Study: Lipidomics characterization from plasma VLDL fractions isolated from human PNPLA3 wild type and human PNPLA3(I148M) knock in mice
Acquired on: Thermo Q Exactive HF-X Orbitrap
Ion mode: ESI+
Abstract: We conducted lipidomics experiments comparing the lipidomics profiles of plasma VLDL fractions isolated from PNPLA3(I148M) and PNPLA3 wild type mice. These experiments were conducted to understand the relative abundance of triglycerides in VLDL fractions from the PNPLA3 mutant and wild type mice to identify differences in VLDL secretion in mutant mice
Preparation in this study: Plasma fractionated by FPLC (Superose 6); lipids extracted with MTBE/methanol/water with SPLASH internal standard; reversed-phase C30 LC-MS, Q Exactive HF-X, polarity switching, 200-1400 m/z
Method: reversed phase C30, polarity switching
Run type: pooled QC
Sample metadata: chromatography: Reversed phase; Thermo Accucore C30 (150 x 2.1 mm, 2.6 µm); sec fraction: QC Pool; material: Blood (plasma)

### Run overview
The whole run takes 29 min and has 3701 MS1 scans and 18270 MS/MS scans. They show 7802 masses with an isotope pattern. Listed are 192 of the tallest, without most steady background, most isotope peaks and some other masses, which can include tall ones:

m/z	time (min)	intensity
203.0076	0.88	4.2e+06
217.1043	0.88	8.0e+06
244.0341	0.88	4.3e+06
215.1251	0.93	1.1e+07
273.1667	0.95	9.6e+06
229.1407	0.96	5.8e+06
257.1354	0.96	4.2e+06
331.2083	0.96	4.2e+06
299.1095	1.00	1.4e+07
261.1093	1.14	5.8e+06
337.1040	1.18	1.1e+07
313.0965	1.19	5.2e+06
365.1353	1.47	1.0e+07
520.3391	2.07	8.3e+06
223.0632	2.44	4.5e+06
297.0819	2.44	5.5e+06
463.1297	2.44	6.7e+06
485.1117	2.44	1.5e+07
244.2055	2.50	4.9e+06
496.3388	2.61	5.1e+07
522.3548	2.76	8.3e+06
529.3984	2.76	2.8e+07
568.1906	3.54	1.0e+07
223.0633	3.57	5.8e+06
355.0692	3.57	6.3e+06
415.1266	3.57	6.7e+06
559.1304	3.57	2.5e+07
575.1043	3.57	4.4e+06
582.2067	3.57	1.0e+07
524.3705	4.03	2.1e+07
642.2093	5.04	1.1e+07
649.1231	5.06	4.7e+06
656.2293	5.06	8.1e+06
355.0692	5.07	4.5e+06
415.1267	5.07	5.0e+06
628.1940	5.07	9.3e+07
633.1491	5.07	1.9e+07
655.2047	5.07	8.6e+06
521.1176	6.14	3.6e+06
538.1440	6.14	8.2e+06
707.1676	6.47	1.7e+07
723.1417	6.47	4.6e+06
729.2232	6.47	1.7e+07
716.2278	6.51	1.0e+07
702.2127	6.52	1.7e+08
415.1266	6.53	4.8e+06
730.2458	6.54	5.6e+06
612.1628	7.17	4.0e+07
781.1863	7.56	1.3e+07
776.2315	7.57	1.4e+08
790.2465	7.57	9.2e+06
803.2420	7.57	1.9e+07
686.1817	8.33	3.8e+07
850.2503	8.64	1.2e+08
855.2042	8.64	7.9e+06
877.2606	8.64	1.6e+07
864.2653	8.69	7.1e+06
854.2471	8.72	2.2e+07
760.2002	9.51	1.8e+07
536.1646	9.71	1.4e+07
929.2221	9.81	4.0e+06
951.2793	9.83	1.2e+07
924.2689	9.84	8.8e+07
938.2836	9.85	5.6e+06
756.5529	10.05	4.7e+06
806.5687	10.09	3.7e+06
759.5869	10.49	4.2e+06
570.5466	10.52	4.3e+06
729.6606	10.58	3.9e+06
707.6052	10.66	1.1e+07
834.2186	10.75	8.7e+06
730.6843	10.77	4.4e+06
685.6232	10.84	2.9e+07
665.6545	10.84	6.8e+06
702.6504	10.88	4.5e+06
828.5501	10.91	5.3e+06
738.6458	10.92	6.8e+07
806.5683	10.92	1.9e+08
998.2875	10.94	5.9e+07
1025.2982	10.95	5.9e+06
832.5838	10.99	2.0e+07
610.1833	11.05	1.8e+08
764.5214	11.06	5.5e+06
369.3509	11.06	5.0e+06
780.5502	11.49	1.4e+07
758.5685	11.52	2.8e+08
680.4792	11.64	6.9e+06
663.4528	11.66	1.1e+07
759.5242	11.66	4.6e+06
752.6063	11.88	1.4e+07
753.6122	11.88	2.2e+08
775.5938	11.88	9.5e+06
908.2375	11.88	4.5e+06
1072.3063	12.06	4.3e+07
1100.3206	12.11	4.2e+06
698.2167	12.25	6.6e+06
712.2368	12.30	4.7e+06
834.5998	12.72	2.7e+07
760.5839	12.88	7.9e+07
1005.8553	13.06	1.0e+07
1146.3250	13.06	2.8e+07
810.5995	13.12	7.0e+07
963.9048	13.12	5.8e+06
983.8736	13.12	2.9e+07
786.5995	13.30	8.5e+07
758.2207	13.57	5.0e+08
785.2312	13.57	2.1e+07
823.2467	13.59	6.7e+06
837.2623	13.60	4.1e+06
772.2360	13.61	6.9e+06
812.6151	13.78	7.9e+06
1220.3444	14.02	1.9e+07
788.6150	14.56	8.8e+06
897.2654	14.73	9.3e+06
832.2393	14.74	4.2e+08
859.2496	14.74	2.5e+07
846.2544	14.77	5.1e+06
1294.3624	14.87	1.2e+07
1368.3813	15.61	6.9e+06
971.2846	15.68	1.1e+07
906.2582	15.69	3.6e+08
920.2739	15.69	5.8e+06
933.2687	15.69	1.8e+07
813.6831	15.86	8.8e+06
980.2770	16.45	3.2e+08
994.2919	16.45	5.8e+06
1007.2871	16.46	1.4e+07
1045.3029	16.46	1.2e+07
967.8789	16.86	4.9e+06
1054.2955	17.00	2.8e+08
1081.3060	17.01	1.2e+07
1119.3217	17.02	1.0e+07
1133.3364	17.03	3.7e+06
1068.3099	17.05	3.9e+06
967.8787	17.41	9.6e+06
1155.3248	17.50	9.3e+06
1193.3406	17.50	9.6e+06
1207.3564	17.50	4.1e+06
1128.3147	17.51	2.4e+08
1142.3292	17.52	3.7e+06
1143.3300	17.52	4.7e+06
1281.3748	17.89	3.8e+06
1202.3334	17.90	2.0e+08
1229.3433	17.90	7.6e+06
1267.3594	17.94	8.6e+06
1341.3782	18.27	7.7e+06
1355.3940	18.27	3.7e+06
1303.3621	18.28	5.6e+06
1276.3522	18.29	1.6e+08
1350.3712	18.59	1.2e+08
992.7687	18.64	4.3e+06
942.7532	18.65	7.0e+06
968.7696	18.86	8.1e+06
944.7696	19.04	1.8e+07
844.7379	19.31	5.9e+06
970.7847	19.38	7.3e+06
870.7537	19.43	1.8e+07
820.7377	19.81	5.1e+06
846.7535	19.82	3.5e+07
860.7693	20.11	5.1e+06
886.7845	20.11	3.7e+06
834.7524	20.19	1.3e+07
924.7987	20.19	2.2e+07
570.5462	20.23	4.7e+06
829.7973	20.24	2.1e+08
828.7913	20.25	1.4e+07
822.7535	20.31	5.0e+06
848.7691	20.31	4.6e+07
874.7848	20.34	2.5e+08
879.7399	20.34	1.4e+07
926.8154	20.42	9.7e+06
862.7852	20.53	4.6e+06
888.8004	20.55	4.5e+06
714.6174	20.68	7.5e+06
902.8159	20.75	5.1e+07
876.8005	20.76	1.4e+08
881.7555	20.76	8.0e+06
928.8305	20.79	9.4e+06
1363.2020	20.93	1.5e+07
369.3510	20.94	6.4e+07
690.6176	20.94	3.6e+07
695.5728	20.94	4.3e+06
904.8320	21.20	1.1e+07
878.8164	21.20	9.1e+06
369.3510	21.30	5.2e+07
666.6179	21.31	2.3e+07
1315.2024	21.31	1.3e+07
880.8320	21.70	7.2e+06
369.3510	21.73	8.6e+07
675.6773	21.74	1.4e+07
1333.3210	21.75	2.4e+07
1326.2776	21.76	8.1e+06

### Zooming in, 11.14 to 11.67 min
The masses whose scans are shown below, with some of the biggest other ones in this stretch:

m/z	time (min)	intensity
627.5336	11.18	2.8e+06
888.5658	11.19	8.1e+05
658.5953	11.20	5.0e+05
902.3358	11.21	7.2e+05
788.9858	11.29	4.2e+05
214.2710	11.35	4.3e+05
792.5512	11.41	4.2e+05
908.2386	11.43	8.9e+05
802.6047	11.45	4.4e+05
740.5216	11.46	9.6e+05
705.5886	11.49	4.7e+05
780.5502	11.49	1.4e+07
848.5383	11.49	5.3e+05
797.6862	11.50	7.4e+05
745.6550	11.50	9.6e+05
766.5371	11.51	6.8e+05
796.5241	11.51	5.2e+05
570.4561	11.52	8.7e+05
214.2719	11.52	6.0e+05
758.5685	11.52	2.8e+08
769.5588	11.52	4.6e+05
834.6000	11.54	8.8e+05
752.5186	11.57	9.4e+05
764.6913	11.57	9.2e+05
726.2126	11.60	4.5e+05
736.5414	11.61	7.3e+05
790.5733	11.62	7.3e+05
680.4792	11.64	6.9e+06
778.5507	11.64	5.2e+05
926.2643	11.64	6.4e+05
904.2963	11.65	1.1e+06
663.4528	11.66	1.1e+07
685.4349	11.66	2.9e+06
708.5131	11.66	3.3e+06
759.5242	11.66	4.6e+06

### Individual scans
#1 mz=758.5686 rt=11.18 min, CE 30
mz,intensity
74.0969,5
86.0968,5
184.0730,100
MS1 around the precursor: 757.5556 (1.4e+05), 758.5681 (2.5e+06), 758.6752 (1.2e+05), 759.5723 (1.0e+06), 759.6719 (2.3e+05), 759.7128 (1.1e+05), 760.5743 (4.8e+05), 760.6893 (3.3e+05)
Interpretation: PC 34:2, C42H80NO8P, [M+H]+; phosphatidylcholine by its class-specific fragments. Sum composition; the individual chains are not resolved.
Peaks: 74.0969 C4H12N+; 86.0968 C5H12N+; 184.0730 C5H15NO4P+

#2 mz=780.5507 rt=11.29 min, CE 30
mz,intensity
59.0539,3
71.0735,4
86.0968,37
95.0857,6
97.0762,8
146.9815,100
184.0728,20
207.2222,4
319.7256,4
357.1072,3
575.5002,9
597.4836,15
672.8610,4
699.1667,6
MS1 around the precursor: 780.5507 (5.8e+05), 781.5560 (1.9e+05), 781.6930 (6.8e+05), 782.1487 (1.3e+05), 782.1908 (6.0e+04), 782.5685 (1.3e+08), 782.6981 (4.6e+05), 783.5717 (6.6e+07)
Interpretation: Appears at about the same time as scan 1, and the two masses fit one molecule, C42H80NO8P, as [M+H]+ there and [M+Na]+ here. So this ion is probably C42H80NNaO8P+.
Peaks: 86.0968 C5H12N+; 95.0857 C7H11+; 146.9815 C2H5NaO4P+; 575.5002 C35H68NaO4+

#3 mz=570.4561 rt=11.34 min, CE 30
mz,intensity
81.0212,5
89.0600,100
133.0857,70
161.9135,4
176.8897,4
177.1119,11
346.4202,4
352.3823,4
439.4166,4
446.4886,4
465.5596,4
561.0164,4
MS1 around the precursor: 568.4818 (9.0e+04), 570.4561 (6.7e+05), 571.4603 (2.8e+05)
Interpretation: Likely formula C29H60O9 ([M+NH4]+, ion C29H64NO9+). (p = 0.93). Likely class: Organooxygen compounds.
Peaks: 89.0600 C4H9O2+; 133.0857 C6H13O3+; 177.1119 C8H17O4+
Structure candidates for C29H60O9 [M+NH4]+, most likely first: CCCCCCCCCCCC(C)OCCOCCOCCOCCOCCOCCOCCOCCO: 26%; CCCCCCCCCCCCCOCCOCCOCCOCCOCCOCCOCCOCCO: 14%; CCCCCCCCCCC(CC)OCCOCCOCCOCCOCCOCCOCCOCCO (in silico): 4%; CCCCCCC(CCCCCC)OCCOCCOCCOCCOCCOCCOCCOCCO (in silico): 3%; none of these: 53%

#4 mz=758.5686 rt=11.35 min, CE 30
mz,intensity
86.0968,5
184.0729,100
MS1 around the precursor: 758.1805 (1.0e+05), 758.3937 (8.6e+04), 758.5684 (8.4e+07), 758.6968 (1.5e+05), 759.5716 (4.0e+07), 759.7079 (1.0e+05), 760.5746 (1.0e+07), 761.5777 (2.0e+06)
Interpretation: [M+H]+ of PC 34:2, C42H80NO8P. (p = 0.99).
Peaks: 86.0968 C5H12N+; 184.0729 C5H15NO4P+

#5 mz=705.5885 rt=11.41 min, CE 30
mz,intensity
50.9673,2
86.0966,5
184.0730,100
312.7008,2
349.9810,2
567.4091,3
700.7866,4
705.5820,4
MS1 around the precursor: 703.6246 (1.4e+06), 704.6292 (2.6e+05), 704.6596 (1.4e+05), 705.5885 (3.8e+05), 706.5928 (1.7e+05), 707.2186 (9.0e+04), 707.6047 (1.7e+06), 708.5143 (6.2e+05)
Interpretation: Likely formula C39H81N2O6P ([M+H]+, ion C39H82N2O6P+). (p = 0.75).
Peaks: 86.0966 C5H12N+; 184.0730 C5H15NO4P+

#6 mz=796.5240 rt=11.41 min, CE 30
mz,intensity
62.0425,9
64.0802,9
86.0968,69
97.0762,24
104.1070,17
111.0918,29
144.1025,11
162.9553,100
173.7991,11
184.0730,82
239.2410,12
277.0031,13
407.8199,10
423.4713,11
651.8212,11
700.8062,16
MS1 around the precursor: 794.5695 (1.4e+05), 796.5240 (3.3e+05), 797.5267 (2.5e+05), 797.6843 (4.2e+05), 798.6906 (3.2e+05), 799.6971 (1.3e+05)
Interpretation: This mass peaks at the same time as that of scan 1, and together they fit one molecule, C42H80NO8P, as [M+H]+ there and [M+K]+ here. [M+K]+ of PC 34:2, C42H80NO8P. This ion alone may not settle the call. (p = 0.91).
Peaks: 86.0968 C5H12N+; 104.1070 C5H14NO+; 144.1025 C7H14NO2+; 162.9553 C2H5KO4P+; 277.0031 C11H11KO4P+

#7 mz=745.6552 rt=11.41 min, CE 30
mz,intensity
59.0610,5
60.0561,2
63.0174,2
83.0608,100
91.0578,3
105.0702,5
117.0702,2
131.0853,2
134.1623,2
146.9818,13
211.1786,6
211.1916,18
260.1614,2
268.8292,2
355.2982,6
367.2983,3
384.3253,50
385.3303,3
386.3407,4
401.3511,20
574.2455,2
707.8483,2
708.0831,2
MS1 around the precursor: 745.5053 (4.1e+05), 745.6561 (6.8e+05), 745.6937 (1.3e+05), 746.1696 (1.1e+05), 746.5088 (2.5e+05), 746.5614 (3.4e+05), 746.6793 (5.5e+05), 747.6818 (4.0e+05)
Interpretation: Low-mass fragments fit 105.0702 C8H9+, 83.0608 C4H7N2+.

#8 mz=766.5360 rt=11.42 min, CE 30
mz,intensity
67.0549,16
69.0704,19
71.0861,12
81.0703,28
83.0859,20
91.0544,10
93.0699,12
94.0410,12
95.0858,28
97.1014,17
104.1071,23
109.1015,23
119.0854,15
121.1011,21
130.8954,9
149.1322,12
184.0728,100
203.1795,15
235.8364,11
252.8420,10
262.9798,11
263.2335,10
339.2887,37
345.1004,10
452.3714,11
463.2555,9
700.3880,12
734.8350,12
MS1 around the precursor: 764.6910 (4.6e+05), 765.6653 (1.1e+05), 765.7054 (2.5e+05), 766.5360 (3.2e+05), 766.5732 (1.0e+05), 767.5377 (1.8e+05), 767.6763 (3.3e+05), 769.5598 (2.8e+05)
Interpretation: Best ion formula, uncertain: C43H77NO8P+. (p = 0.74).
Peaks: 67.0549 C5H7+; 69.0704 C5H9+; 71.0861 C5H11+; 81.0703 C6H9+; 83.0859 C6H11+; 91.0544 C7H7+; 93.0699 C7H9+; 95.0858 C7H11+; 97.1014 C7H13+; 104.1071 C5H14NO+; 109.1015 C8H13+; 119.0854 C9H11+; 121.1011 C9H13+; 149.1322 C11H17+; 184.0728 C5H15NO4P+; 203.1795 C15H23+; 339.2887 C21H39O3+

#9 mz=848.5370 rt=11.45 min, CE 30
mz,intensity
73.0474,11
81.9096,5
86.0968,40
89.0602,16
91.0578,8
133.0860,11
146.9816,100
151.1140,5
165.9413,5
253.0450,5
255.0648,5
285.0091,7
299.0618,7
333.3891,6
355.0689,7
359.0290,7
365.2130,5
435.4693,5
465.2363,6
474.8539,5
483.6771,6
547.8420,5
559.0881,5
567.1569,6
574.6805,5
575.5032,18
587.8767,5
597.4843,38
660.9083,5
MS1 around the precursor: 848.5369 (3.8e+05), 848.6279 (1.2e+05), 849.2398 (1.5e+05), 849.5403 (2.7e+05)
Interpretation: Low-mass fragments fit 133.0860 C6H13O3+, 89.0602 C4H9O2+, 86.0968 C5H12N+. Commonly read as 89.0602 (polyethylene glycol unit), 86.0968 (leucine or isoleucine immonium), though other structures fit.

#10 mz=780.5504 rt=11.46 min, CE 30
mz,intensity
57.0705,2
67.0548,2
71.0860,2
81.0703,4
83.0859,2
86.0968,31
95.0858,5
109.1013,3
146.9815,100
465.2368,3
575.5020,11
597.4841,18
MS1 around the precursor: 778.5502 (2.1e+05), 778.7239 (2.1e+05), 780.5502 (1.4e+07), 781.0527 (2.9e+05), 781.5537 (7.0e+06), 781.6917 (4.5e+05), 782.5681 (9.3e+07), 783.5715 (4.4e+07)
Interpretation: This mass peaks at the same time as that of scan 1, and together they fit one molecule, C42H80NO8P, as [M+H]+ there and [M+Na]+ here. So this ion is probably C42H80NNaO8P+.
Peaks: 81.0703 C6H9+; 86.0968 C5H12N+; 95.0858 C7H11+; 146.9815 C2H5NaO4P+; 575.5020 C35H68NaO4+; 597.4841 C37H66NaO4+ (C5H14NO4P lost)

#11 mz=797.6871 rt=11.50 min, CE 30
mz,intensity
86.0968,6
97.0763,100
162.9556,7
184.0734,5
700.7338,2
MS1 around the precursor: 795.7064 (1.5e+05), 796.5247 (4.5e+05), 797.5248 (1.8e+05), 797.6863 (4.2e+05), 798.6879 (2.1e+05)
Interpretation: Low-mass fragments fit 97.0763 C5H9N2+, 86.0968 C5H12N+.

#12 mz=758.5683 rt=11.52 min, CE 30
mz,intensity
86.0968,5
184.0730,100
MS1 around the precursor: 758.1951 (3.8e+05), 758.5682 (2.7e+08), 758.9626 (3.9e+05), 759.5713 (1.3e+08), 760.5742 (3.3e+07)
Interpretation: [M+H]+ of PC 34:2, C42H80NO8P. (p = 0.99).
Peaks: 86.0968 C5H12N+; 184.0730 C5H15NO4P+

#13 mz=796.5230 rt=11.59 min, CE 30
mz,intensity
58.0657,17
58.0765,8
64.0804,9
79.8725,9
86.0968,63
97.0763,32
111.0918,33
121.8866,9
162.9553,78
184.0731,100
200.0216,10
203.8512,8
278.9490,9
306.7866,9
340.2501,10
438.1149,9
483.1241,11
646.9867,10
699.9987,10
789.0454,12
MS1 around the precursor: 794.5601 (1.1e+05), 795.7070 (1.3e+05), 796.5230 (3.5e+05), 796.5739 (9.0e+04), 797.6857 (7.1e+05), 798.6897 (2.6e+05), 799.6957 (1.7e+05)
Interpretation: This mass peaks at the same time as that of scan 1, and together they fit one molecule, C42H80NO8P, as [M+H]+ there and [M+K]+ here. From this scan alone: Low-mass fragments fit 111.0918 C6H11N2+, 97.0763 C5H9N2+, 86.0968 C5H12N+, 58.0657 C3H8N+.

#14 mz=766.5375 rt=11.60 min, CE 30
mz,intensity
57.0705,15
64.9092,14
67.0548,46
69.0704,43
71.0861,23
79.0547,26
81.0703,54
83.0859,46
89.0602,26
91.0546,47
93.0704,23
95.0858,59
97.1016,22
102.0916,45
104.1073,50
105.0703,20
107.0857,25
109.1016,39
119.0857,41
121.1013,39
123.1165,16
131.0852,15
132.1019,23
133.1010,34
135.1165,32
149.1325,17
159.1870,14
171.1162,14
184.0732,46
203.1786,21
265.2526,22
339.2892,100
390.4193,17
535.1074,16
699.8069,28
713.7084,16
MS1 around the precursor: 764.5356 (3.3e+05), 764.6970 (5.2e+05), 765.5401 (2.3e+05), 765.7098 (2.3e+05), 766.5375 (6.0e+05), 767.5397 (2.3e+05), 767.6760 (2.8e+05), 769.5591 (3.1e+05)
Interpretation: A weak lead: PE 38:4;O, C43H78NO9P, [M+H-H2O]+. A better scan would help confirm this. (p = 0.69).
Peaks: 57.0705 C4H9+; 67.0548 C5H7+; 69.0704 C5H9+; 71.0861 C5H11+; 79.0547 C6H7+; 81.0703 C6H9+; 83.0859 C6H11+; 91.0546 C7H7+; 93.0704 C7H9+; 95.0858 C7H11+; 97.1016 C7H13+; 102.0916 C5H12NO+; 104.1073 C5H14NO+; 105.0703 C8H9+; 107.0857 C8H11+; 109.1016 C8H13+; 119.0857 C9H11+; 121.1013 C9H13+; 123.1165 C9H15+; 131.0852 C10H11+; 132.1019 C6H14NO2+; 133.1010 C10H13+; 135.1165 C10H15+; 149.1325 C11H17+; 171.1162 C13H15+; 184.0732 C5H15NO4P+; 265.2526 C18H33O+; 339.2892 C21H39O3+

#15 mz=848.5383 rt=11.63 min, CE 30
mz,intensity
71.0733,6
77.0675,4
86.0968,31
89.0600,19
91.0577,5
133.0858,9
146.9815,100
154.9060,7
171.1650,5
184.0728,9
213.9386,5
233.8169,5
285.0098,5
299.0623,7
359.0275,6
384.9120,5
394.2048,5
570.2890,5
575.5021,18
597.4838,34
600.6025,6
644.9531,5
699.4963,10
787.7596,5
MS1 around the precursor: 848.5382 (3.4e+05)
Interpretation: Low-mass fragments fit 133.0858 C6H13O3+, 89.0600 C4H9O2+, 86.0968 C5H12N+. Commonly read as 89.0600 (polyethylene glycol unit), though other structures fit.

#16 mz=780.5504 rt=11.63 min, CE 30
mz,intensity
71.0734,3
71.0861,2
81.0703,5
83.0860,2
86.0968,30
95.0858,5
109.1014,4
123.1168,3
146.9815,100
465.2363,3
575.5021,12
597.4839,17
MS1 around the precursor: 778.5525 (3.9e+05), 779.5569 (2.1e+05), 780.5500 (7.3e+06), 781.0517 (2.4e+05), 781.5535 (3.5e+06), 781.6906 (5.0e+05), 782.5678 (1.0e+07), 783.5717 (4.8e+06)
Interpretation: This mass peaks at the same time as that of scan 1, and the two masses fit one molecule, C42H80NO8P, as [M+H]+ there and [M+Na]+ here. So this ion is probably C42H80NNaO8P+.
Peaks: 81.0703 C6H9+; 86.0968 C5H12N+; 95.0858 C7H11+; 146.9815 C2H5NaO4P+; 575.5021 C35H68NaO4+

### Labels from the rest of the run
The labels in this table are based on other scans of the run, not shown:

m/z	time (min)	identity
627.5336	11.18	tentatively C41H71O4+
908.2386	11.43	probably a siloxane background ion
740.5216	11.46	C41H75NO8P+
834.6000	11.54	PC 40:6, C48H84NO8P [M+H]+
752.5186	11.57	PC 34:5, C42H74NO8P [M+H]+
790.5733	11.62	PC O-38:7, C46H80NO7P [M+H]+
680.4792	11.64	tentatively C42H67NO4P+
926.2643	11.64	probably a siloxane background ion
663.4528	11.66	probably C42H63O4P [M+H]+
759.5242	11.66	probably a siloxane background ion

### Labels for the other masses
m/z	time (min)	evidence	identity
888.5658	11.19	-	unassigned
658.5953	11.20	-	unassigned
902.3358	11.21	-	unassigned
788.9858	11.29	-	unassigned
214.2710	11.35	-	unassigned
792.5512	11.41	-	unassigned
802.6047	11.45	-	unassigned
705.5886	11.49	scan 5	probably C39H81N2O6P [M+H]+
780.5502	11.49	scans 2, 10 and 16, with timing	probably [M+Na]+ of the molecule that gives 758.5685 (PC 34:2)
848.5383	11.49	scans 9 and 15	unassigned
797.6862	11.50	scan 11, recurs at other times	unassigned (perhaps background, or a peak's tail)
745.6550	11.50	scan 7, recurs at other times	unassigned (perhaps background, or a peak's tail)
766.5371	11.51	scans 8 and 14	tentatively PE 38:4;O, C43H78NO9P [M+H-H2O]+
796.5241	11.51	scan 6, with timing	probably [M+K]+ of the molecule that gives 758.5685 (PC 34:2)
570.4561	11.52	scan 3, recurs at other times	probably C29H60O9 [M+NH4]+ (perhaps background, or a peak's tail)
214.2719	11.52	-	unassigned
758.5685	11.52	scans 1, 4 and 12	PC 34:2, C42H80NO8P [M+H]+
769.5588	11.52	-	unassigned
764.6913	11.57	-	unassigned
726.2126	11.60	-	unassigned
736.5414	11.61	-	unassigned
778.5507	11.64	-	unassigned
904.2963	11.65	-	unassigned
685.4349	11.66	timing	probably [M+Na]+ of the molecule that gives 663.4528 (C42H63O4P)
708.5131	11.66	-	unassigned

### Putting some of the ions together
- At 11.52 min, 3 masses probably come from one molecule, PC 34:2 (C42H80NO8P): 758.5685 [M+H]+, 780.5502 [M+Na]+ and 796.5241 [M+K]+.
- At 11.66 min, 2 masses probably come from one molecule, C42H63O4P: 663.4528 [M+H]+ and 685.4349 [M+Na]+.